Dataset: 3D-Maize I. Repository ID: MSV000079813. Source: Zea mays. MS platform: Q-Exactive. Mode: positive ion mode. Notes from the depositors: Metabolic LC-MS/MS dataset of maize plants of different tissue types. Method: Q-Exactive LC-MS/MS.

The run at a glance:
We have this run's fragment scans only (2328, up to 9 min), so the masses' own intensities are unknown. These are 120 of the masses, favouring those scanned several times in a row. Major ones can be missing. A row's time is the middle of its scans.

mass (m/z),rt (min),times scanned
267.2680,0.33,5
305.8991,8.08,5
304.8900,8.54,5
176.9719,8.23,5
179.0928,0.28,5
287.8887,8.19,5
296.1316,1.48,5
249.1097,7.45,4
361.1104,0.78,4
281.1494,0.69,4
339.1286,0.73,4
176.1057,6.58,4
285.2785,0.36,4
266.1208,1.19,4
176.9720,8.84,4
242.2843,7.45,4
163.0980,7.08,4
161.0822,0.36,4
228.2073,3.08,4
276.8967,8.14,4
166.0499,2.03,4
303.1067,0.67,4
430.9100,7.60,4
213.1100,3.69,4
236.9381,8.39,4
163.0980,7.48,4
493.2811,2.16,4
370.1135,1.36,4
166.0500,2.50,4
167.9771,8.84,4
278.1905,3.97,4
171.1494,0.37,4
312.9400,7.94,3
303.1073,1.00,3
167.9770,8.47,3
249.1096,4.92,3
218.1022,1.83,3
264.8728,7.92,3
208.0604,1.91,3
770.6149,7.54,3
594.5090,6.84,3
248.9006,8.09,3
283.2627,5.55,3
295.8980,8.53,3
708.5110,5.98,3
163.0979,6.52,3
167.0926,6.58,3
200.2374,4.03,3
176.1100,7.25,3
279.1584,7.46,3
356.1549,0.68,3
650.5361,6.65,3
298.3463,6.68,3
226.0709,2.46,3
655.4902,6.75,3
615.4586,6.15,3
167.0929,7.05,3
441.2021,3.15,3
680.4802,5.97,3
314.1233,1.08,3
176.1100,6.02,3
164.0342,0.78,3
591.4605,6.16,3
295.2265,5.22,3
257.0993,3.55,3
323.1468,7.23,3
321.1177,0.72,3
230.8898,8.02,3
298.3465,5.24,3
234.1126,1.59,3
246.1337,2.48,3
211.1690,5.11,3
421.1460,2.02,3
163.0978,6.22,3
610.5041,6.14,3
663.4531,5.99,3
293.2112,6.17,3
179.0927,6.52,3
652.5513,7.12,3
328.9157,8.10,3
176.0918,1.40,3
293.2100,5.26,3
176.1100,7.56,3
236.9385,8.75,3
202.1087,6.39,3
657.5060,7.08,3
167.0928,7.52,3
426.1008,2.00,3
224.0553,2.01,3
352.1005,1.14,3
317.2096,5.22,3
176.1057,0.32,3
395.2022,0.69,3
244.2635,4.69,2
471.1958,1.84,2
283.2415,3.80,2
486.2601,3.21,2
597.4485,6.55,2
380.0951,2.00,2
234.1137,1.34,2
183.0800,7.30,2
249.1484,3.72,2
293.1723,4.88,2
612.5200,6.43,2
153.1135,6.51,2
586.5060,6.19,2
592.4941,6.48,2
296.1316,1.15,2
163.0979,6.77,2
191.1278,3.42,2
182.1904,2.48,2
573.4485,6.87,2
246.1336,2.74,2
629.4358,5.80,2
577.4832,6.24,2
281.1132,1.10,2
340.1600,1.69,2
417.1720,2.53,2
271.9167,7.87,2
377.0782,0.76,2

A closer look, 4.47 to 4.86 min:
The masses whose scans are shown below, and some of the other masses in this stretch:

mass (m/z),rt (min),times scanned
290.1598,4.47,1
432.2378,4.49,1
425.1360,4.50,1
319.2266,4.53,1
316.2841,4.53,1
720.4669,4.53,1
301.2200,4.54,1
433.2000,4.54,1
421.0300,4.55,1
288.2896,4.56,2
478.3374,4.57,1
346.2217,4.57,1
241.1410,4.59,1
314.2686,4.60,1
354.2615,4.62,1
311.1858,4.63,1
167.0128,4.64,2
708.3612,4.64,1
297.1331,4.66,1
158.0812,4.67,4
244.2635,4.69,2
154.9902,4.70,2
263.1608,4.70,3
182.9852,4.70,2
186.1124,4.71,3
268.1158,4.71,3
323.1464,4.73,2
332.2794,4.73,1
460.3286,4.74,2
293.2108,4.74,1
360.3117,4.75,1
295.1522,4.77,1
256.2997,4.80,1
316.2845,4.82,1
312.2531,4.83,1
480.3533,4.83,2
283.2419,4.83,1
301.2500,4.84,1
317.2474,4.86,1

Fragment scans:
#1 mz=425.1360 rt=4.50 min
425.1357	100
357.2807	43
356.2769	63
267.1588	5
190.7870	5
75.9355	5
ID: Tentative composition C22H26KO6+. Some main peaks are unassigned, so the spectrum may be mixed.

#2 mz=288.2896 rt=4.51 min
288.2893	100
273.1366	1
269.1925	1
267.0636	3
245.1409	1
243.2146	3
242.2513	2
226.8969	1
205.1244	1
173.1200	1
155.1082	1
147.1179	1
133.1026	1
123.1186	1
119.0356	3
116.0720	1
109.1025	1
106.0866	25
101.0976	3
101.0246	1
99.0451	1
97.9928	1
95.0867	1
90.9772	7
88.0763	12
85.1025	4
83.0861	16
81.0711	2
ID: Ion formula C17H38NO2+; adduct and structure open.
Annotated peaks: m/z 83.0861 C6H11+ | m/z 95.0867 C7H11+ | m/z 288.2893 precursor

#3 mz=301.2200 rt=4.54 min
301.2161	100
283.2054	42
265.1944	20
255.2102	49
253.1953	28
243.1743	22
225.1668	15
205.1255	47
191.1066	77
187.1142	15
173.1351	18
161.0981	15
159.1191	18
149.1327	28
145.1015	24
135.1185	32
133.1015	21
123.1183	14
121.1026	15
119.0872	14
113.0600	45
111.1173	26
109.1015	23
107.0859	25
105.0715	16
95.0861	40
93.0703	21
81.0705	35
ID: By mass alone: 113.0600 C6H9O2+, 111.1173 C8H15+, 109.1015 C8H13+, 95.0861 C7H11+, 93.0703 C7H9+, 81.0705 C6H9+.

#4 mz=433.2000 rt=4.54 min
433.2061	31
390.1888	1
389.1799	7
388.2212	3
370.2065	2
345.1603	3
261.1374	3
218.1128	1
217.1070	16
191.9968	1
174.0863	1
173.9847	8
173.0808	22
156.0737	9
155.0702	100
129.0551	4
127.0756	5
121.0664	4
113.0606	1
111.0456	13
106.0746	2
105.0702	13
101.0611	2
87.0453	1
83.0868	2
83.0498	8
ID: By mass alone: 105.0702 C8H9+, 83.0498 C5H7O+.

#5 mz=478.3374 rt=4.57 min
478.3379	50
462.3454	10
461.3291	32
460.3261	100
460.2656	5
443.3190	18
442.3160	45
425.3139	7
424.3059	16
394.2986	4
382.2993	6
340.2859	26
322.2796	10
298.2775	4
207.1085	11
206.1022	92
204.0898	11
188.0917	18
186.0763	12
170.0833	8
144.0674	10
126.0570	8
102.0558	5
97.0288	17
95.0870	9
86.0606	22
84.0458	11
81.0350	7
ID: Ion C24H48NO8+, likely [M+H]+ of C24H47NO8; structure open.
Annotated peaks: m/z 86.0606 C4H8NO+ | m/z 97.0288 C5H5O2+ | m/z 102.0558 C4H8NO2+ | m/z 186.0763 C8H12NO4+ | m/z 188.0917 C8H14NO4+ | m/z 206.1022 C8H16NO5+ | m/z 340.2859 C20H38NO3+ | m/z 424.3059 C24H42NO5+ (loss of 3 H2O) | m/z 425.3139 C21H45O8+ (loss of C3H3N) | m/z 442.3160 C24H44NO6+ (loss of 2 H2O) | m/z 478.3379 precursor

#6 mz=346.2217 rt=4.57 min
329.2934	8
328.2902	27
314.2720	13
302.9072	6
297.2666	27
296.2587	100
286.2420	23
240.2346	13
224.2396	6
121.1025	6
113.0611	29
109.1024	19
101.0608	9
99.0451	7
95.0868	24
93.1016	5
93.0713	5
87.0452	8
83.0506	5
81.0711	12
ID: Tentative composition C17H32NO6+. This scan alone may not settle the call. Some main peaks are unassigned, so the spectrum may be mixed.

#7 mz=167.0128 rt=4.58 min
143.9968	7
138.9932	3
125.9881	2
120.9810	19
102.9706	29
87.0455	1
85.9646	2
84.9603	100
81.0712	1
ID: Likely inorganic or metal-containing ion.

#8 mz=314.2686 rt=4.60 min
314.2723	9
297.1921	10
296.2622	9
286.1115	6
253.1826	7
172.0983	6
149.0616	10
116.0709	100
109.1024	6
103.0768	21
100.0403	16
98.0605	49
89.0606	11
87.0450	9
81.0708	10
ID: Ion formula C18H36NO3+; adduct and structure open.
Annotated peaks: m/z 81.0708 C6H9+ | m/z 87.0450 C4H7O2+ | m/z 98.0605 C5H8NO+ | m/z 100.0403 C4H6NO2+ | m/z 109.1024 C8H13+ | m/z 116.0709 C5H10NO2+ | m/z 172.0983 C8H14NO3+ | m/z 314.2723 precursor

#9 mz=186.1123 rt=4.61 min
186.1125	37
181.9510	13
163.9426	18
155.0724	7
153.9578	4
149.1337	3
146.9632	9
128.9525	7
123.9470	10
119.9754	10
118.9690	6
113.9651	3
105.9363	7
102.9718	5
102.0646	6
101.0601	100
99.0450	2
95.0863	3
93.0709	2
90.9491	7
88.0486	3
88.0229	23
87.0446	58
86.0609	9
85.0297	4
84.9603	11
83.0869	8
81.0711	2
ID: Tentative composition C9H16NO3+.
Annotated peaks: m/z 86.0609 C4H8NO+ | m/z 87.0446 C4H7O2+ (loss of C5H9NO) | m/z 101.0601 C5H9O2+ (loss of C4H7NO) | m/z 186.1125 precursor

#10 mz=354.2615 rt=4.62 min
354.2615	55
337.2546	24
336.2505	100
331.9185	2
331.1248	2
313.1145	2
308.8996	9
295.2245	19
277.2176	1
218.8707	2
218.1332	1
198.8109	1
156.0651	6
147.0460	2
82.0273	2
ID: Tentative composition C18H37NNaO4+.
Annotated peaks: m/z 295.2245 C16H32NaO3+ (loss of C2H5NO) | m/z 336.2505 C18H35NNaO3+ (loss of H2O) | m/z 354.2615 precursor

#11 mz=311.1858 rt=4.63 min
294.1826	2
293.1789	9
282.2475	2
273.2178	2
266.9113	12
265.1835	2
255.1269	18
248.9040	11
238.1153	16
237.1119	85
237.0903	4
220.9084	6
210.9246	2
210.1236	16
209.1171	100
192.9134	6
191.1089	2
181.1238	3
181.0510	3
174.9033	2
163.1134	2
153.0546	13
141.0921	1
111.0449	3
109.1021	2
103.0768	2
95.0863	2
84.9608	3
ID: Tentative composition C17H27O5+.
Annotated peaks: m/z 153.0546 C8H9O3+ | m/z 209.1171 C12H17O3+ | m/z 237.1119 C13H17O4+ (loss of C4H10O)

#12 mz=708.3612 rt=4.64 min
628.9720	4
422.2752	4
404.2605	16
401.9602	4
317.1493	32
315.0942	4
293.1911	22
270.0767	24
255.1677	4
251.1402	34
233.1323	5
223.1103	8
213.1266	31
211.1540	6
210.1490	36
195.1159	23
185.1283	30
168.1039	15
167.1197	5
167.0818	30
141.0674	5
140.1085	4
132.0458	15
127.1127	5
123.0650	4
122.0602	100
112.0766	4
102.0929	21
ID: Tentative composition C37H50N5O9+.
Annotated peaks: m/z 122.0602 C7H8NO+ | m/z 127.1127 C8H15O+ | m/z 167.0818 C8H11N2O2+ | m/z 185.1283 C9H17N2O2+ | m/z 210.1490 C12H20NO2+ | m/z 213.1266 C13H15N3+• | m/z 233.1323 C18H17+ | m/z 251.1402 C13H19N2O3+ | m/z 270.0767 C15H12NO4+ | m/z 293.1911 C21H25O+ | m/z 404.2605 C27H34NO2+ | m/z 422.2752 C20H40NO8+

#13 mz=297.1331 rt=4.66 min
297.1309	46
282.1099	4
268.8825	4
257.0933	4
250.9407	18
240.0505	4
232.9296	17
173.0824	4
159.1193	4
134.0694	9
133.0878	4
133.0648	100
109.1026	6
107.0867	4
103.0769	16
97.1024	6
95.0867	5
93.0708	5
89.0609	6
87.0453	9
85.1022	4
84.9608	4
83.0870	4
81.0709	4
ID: Ion C15H21O6+, likely [M+H]+ of C15H20O6; structure open. This scan alone may not settle the call.
Annotated peaks: m/z 81.0709 C6H9+ | m/z 85.1022 C6H13+ | m/z 89.0609 C4H9O2+ | m/z 93.0708 C7H9+ | m/z 95.0867 C7H11+ | m/z 97.1024 C7H13+ | m/z 133.0648 C9H9O+ | m/z 297.1309 precursor

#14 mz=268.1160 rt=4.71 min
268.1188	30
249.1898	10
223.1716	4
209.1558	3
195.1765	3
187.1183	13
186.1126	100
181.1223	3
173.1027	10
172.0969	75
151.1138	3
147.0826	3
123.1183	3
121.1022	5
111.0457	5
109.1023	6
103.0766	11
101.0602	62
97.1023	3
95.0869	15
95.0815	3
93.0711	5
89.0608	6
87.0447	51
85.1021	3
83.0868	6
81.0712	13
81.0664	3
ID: Tentative composition C11H19NNaO5+. This ion alone may not settle the call.
Annotated peaks: m/z 83.0868 C6H11+ | m/z 87.0447 C4H7O2+ | m/z 89.0608 C4H9O2+ | m/z 93.0711 C7H9+ | m/z 101.0602 C5H9O2+ | m/z 103.0766 C5H11O2+ | m/z 109.1023 C8H13+ | m/z 121.1022 C9H13+ | m/z 172.0969 C8H14NO3+ (loss of C3H5NaO2) | m/z 186.1126 C9H16NO3+ (loss of C2H3NaO2) | m/z 268.1188 precursor

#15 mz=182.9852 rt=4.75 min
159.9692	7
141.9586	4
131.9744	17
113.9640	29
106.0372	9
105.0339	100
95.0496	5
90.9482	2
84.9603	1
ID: Likely inorganic or metal-containing ion.

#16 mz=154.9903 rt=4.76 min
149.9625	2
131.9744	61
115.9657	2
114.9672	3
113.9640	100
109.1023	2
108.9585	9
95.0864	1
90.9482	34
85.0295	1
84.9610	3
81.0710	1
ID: Likely inorganic or metal-containing ion.

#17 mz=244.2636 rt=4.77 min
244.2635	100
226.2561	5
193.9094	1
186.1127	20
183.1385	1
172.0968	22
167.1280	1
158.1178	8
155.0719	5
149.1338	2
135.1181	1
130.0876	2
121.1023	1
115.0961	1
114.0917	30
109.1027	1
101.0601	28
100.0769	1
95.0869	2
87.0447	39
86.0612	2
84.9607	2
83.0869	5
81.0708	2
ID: No confident match or formula.

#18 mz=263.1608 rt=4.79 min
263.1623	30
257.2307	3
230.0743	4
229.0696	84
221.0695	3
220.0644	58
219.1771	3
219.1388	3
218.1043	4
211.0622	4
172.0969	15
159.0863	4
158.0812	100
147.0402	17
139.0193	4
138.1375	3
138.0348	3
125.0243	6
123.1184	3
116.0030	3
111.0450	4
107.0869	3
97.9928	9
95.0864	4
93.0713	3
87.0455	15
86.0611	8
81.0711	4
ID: Tentative composition C11H23N2O5+. This scan alone may not settle the call.

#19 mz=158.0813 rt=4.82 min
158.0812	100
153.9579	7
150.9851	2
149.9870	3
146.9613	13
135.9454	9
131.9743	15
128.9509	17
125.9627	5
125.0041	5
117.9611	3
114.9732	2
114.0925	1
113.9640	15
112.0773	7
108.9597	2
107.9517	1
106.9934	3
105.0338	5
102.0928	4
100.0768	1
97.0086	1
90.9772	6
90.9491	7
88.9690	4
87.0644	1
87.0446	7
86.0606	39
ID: Likely inorganic or metal-containing ion. This scan alone may not settle the call.

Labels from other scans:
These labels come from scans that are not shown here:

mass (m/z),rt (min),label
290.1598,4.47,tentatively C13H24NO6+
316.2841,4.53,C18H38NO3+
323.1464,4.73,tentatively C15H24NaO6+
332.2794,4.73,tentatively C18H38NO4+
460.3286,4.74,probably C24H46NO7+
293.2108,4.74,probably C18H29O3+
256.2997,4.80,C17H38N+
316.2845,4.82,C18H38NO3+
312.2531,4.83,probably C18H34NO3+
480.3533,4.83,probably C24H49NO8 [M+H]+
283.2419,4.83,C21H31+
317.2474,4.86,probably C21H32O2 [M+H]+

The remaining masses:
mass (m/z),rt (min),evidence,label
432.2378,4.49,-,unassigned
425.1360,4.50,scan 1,tentatively C22H26KO6+ (the spectrum may be mixed)
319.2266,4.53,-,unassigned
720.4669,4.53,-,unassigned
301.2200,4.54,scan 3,unassigned
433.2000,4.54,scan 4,unassigned
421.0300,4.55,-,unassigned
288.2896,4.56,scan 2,C17H38NO2+
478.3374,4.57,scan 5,probably C24H47NO8 [M+H]+
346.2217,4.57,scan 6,tentatively C17H32NO6+ (the spectrum may be mixed)
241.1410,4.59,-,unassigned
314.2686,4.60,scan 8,C18H36NO3+
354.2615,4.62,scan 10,tentatively C18H37NNaO4+
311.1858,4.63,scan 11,tentatively C17H27O5+
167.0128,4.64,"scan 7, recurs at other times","probably an inorganic or metal-containing ion (perhaps background, or a peak's tail)"
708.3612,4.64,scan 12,tentatively C37H50N5O9+
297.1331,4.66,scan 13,probably C15H20O6 [M+H]+
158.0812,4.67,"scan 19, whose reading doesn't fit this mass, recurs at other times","unassigned (perhaps background, or a peak's tail)"
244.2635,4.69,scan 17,unassigned
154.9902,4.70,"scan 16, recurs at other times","probably an inorganic or metal-containing ion (perhaps background, or a peak's tail)"
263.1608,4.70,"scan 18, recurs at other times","tentatively C11H23N2O5+ (perhaps background, or a peak's tail)"
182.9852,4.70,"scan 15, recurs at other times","probably an inorganic or metal-containing ion (perhaps background, or a peak's tail)"
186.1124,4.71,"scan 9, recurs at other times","tentatively C9H16NO3+ (perhaps background, or a peak's tail)"
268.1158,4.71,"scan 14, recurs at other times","tentatively C11H19NNaO5+ (perhaps background, or a peak's tail)"
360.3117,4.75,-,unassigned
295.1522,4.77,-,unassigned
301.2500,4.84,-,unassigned